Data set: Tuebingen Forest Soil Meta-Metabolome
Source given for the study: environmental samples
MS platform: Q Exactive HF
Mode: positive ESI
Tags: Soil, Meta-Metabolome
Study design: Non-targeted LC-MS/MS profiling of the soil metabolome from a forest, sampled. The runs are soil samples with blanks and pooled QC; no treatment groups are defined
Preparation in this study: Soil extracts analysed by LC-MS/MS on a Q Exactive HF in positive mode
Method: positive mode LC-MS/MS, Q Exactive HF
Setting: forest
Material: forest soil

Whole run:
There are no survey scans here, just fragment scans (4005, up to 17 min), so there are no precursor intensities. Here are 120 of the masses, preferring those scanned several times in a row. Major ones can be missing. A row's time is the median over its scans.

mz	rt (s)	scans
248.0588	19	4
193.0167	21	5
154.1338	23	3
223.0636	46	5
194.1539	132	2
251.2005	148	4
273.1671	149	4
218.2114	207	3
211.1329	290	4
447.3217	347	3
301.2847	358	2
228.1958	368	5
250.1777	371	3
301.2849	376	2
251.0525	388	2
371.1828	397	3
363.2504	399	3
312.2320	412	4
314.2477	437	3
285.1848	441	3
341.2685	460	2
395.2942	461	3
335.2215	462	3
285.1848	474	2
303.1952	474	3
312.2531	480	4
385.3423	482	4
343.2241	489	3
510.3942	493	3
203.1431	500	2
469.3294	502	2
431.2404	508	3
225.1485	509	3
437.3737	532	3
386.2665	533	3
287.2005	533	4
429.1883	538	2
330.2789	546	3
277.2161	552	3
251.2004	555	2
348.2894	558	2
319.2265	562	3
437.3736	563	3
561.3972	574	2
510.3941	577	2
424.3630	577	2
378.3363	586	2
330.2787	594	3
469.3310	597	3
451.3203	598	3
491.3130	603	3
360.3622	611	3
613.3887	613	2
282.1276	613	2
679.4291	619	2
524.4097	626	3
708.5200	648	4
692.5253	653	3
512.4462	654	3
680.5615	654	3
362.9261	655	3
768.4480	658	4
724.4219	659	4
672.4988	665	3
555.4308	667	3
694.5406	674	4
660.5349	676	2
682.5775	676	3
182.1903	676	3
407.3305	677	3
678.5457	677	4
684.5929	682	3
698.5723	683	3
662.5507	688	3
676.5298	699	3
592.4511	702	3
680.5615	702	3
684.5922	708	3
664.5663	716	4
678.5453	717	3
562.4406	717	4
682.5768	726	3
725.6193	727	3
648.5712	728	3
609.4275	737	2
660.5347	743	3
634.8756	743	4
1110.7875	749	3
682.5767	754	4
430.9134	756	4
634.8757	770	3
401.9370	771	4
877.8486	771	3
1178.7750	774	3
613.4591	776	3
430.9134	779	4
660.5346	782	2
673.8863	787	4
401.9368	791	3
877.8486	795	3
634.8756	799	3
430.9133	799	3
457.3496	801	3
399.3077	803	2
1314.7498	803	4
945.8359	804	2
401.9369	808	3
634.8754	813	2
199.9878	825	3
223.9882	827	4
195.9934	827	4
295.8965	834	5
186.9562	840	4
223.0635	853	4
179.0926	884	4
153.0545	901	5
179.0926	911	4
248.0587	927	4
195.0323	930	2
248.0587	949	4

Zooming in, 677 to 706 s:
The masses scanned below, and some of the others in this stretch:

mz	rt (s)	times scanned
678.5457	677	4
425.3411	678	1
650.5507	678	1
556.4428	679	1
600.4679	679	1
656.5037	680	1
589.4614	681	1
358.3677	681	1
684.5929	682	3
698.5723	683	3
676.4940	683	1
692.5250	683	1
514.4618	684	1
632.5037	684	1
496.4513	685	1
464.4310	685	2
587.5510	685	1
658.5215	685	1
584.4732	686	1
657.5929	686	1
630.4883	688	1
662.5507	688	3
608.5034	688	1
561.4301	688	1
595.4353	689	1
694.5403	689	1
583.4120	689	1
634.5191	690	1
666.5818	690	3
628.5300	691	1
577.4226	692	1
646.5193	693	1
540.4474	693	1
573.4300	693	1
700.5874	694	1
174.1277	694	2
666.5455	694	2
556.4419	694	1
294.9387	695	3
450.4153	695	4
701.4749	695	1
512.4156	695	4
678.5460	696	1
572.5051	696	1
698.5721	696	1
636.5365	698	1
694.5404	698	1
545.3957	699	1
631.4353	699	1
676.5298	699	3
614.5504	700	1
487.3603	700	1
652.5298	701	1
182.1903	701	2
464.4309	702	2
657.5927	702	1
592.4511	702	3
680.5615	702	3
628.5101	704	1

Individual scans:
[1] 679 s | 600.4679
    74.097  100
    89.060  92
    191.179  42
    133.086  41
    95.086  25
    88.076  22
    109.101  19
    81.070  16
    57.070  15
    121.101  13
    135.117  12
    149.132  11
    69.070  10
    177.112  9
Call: Ion formula probably C30H66NO10+.
Assigned peaks: 57.070: C4H9+ | 69.070: C5H9+ | 81.070: C6H9+ | 89.060: C4H9O2+ | 95.086: C7H11+ | 109.101: C8H13+ | 149.132: C11H17+ | 177.112: C8H17O4+ | 191.179: C14H23+

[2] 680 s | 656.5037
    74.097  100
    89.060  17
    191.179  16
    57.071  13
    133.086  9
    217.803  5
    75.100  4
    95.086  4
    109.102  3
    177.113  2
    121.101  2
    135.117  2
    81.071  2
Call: Small ions: 89.060 C4H9O2+.

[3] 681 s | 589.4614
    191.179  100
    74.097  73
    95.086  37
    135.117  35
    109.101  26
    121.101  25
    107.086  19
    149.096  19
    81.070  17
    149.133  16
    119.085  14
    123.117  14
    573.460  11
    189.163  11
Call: Ion C40H61O3+, likely [M+H]+ of C40H60O3; structure open.
Assigned peaks: 81.070: C6H9+ | 95.086: C7H11+ | 107.086: C8H11+ | 109.101: C8H13+ | 119.085: C9H11+ | 123.117: C9H15+ | 149.096: C10H13O+ | 149.133: C11H17+ | 191.179: C14H23+

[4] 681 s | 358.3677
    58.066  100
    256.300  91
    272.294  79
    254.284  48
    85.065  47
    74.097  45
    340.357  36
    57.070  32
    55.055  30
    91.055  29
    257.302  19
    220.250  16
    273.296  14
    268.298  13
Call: The ion is C22H48NO2+.
Assigned peaks: 55.055: C4H7+ | 57.070: C4H9+ | 58.066: C3H8N+ | 74.097: C4H12N+ | 85.065: C5H9O+ | 254.284: C17H36N+ | 256.300: C17H38N+ | 272.294: C17H38NO+ (C5H10O lost) | 340.357: C22H46NO+ (H2O lost)

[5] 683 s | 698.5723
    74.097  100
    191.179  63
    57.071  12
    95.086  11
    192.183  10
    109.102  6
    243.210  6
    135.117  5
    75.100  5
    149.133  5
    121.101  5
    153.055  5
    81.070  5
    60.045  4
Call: Small ions: 109.102 C8H13+, 95.086 C7H11+.

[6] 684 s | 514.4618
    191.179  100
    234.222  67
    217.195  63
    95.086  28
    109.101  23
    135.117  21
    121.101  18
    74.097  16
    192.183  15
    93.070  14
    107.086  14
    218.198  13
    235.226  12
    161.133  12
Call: Ion formula probably C34H60NO2+.
Assigned peaks: 74.097: C4H12N+ | 93.070: C7H9+ | 95.086: C7H11+ | 107.086: C8H11+ | 109.101: C8H13+ | 161.133: C12H17+ | 191.179: C14H23+ | 217.195: C16H25+ | 234.222: C16H28N+

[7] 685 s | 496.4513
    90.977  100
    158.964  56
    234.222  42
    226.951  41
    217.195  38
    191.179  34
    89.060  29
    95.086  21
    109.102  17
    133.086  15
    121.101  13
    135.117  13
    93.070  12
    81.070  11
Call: Small ions: 109.102 C8H13+, 95.086 C7H11+, 93.070 C7H9+, 89.060 C4H9O2+.

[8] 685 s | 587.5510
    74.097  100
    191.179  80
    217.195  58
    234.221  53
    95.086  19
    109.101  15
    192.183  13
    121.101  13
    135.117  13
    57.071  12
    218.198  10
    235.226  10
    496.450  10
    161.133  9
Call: Small ions: 161.133 C12H17+, 109.101 C8H13+, 95.086 C7H11+, 74.097 C4H12N+.

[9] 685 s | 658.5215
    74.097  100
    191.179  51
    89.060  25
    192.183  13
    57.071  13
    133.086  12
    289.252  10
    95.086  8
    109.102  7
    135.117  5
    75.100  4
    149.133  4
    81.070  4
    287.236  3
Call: Small ions: 109.102 C8H13+, 95.086 C7H11+, 89.060 C4H9O2+.

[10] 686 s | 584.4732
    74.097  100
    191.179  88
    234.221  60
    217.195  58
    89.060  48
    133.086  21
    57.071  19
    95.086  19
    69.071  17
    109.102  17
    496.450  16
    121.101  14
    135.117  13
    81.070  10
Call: The ion is C30H66NO9+. Class: Organooxygen compounds. A better scan would help confirm this.
Assigned peaks: 57.071: C4H9+ | 69.071: C5H9+ | 81.070: C6H9+ | 89.060: C4H9O2+ | 95.086: C7H11+ | 109.102: C8H13+ | 191.179: C14H23+ | 217.195: C16H25+ | 234.221: C16H28N+

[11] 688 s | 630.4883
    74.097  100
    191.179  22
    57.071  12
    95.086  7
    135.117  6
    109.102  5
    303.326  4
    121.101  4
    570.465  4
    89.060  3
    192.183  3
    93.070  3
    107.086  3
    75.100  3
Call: Candidate ion formulas, none certain: C42H64NO3+ 0.73. Assuming C42H64NO3+: peaks explained: 191.179 C14H23+, 109.102 C8H13+, 95.086 C7H11+, 74.097 C4H12N+, 57.071 C4H9+.

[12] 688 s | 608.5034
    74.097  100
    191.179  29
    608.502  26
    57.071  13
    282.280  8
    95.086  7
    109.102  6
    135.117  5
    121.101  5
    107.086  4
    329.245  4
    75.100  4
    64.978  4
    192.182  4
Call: The ion is C40H66NO3+. Another ion of the same compound would help confirm this.
Assigned peaks: 57.071: C4H9+ | 74.097: C4H12N+ | 95.086: C7H11+ | 107.086: C8H11+ | 109.102: C8H13+ | 191.179: C14H23+ | 282.280: C18H36NO+ | 608.502: C40H66NO3+ precursor

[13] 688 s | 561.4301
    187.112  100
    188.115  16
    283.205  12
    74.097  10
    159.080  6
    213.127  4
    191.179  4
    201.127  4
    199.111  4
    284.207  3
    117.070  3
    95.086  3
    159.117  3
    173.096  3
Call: Small ions: 159.080 C11H11O+, 74.097 C4H12N+.

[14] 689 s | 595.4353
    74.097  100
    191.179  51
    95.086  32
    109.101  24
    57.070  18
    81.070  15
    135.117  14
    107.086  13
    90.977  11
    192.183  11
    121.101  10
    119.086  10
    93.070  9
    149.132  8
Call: Small ions: 119.086 C9H11+, 109.101 C8H13+, 107.086 C8H11+, 95.086 C7H11+, 93.070 C7H9+, 81.070 C6H9+, 74.097 C4H12N+.

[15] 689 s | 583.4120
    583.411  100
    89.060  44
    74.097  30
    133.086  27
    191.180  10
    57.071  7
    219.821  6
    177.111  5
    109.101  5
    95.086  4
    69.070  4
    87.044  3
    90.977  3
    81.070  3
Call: Small ions: 109.101 C8H13+, 95.086 C7H11+, 89.060 C4H9O2+, 87.044 C4H7O2+, 81.070 C6H9+.

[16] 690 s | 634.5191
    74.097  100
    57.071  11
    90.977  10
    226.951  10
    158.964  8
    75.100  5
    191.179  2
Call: Small ions: 74.097 C4H12N+. Candidate ion formulas, none certain: C42H68NO3+ 0.41.

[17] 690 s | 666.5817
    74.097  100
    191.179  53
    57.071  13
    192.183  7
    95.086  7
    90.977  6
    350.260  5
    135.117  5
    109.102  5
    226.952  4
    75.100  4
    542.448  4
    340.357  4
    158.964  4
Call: Small ions: 95.086 C7H11+, 74.097 C4H12N+.

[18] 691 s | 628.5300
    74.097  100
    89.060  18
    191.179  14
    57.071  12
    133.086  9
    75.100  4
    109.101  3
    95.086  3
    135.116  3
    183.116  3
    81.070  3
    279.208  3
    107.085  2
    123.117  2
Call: The ion is C40H70NO4+.
Assigned peaks: 57.071: C4H9+ | 191.179: C14H23+

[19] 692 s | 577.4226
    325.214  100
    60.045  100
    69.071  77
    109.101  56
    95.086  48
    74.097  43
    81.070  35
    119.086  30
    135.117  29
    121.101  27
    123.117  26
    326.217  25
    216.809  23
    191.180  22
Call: Small ions: 123.117 C9H15+, 119.086 C9H11+, 109.101 C8H13+, 95.086 C7H11+, 81.070 C6H9+.

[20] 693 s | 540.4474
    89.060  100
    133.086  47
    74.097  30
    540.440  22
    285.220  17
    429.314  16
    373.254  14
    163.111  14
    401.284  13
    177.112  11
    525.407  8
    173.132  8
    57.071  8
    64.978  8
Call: The ion is C28H62NO8+. A better scan would help confirm this.
Assigned peaks: 57.071: C4H9+ | 163.111: C11H15O+ | 173.132: C13H17+

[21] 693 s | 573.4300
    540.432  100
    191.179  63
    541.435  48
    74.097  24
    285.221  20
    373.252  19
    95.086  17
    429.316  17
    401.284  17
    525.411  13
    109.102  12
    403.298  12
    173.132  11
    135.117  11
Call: Small ions: 173.132 C13H17+, 109.102 C8H13+, 95.086 C7H11+, 74.097 C4H12N+.

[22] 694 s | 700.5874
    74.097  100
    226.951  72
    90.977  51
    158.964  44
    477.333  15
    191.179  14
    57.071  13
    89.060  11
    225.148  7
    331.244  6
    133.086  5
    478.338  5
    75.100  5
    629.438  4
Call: Small ions: 89.060 C4H9O2+, 74.097 C4H12N+.

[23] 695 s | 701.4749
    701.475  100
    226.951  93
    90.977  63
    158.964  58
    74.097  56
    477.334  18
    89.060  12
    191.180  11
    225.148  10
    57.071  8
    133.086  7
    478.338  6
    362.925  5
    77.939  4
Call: Small ions: 89.060 C4H9O2+.

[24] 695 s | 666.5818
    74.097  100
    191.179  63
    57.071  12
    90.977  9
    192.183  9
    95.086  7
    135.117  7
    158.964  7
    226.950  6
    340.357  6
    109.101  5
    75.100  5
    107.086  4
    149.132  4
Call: Ion formula probably C42H77NNaO3+. Another ion of the same compound would help confirm this.
Assigned peaks: 57.071: C4H9+ | 74.097: C4H12N+ | 95.086: C7H11+ | 109.101: C8H13+ | 191.179: C14H23+ | 340.357: C22H46NO+

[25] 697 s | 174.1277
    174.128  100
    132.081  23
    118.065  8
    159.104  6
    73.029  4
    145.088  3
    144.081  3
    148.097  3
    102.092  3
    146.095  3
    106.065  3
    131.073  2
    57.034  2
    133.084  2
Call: [M+H]+ of C12H15N, probably 2,2,4-Trimethyl-1,2-dihydroquinoline, CC1=CC(C)(C)Nc2ccccc21.
Assigned peaks: 106.065: C7H8N+ (C5H8 lost) | 118.065: C8H8N+ (C4H8 lost) | 132.081: C9H10N+ (C3H6 lost) | 144.081: C10H10N+ (C2H6 lost) | 145.088: C10H11N+• | 159.104: C11H13N+• | 174.128: C12H16N+ precursor
Chance of each structure for C12H15N [M+H]+: 2,2,4-Trimethyl-1,2-dihydroquinoline, CC1=CC(C)(C)Nc2ccccc21: 74% | other: 26%

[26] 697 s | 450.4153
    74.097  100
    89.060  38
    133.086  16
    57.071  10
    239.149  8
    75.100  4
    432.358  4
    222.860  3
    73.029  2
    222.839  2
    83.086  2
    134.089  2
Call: Ion formula probably C25H56NO5+.
Assigned peaks: 57.071: C4H9+

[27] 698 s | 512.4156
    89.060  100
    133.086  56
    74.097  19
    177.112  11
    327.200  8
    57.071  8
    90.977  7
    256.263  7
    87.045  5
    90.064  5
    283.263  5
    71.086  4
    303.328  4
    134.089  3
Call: Tentatively Dodecylheptaglycol, CCCCCCCCCCCCOCCOCCOCCOCCOCCOCCOCCO or a related isomer (C26H54O8, [M+NH4]+).
Assigned peaks: 57.071: C4H9+ | 71.086: C5H11+ | 87.045: C4H7O2+ | 89.060: C4H9O2+ | 177.112: C8H17O4+ | 256.263: C16H34NO+

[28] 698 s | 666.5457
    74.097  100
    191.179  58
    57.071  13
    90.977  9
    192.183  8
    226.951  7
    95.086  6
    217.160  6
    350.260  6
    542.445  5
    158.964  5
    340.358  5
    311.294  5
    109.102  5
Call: Ion formula probably C43H72NO4+.
Assigned peaks: 57.071: C4H9+ | 95.086: C7H11+ | 109.102: C8H13+ | 191.179: C14H23+ | 217.160: C15H21O+ | 311.294: C20H39O2+ | 340.358: C22H46NO+

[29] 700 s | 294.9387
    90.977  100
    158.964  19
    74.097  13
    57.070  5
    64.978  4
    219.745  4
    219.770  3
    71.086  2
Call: Likely salt cluster ion.

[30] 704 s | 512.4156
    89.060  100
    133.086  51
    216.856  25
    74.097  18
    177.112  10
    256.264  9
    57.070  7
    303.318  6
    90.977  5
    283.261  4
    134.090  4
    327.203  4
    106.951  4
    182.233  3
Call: Tentatively Dodecylheptaglycol, CCCCCCCCCCCCOCCOCCOCCOCCOCCOCCOCCO or a related isomer (C26H54O8, [M+NH4]+).
Assigned peaks: 57.070: C4H9+ | 89.060: C4H9O2+ | 177.112: C8H17O4+ | 256.264: C16H34NO+

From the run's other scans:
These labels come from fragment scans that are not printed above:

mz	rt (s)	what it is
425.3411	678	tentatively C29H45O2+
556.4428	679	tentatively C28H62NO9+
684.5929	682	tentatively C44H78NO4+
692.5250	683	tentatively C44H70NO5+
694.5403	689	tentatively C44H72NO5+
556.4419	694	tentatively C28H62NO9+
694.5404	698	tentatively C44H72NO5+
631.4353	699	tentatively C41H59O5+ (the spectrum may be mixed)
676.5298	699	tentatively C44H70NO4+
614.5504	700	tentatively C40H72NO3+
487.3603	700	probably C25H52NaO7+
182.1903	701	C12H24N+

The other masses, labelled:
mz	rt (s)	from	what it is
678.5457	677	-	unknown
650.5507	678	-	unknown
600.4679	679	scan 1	tentatively C30H66NO10+
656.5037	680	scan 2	unknown
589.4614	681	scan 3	probably C40H60O3 [M+H]+
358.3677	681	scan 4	C22H48NO2+
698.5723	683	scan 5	unknown
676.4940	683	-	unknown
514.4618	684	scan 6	tentatively C34H60NO2+
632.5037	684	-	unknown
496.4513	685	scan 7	unknown
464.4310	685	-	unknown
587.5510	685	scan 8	unknown
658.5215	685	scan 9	unknown
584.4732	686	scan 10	probably C30H66NO9+
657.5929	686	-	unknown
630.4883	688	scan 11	unknown
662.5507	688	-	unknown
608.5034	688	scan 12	probably C40H66NO3+
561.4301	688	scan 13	unknown
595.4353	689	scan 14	unknown
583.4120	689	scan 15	unknown
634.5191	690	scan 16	unknown
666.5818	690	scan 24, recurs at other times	tentatively C42H77NNaO3+ (perhaps background, or a peak's tail)
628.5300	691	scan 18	C40H70NO4+
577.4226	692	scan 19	unknown
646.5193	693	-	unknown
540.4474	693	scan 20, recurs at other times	probably C28H62NO8+ (perhaps background, or a peak's tail)
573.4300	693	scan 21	unknown
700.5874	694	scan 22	unknown
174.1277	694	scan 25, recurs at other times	likely 2,2,4-Trimethyl-1,2-dihydroquinoline, C12H15N [M+H]+, usually a lab contaminant (perhaps background, or a peak's tail)
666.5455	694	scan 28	tentatively C43H72NO4+
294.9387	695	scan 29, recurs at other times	probably a salt cluster ion (perhaps background, or a peak's tail)
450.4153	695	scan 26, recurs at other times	tentatively C25H56NO5+ (perhaps background, or a peak's tail)
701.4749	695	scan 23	unknown
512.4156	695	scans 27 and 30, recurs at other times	tentatively Dodecylheptaglycol or an isomer, C26H54O8 [M+NH4]+, usually a lab contaminant (perhaps background, or a peak's tail)
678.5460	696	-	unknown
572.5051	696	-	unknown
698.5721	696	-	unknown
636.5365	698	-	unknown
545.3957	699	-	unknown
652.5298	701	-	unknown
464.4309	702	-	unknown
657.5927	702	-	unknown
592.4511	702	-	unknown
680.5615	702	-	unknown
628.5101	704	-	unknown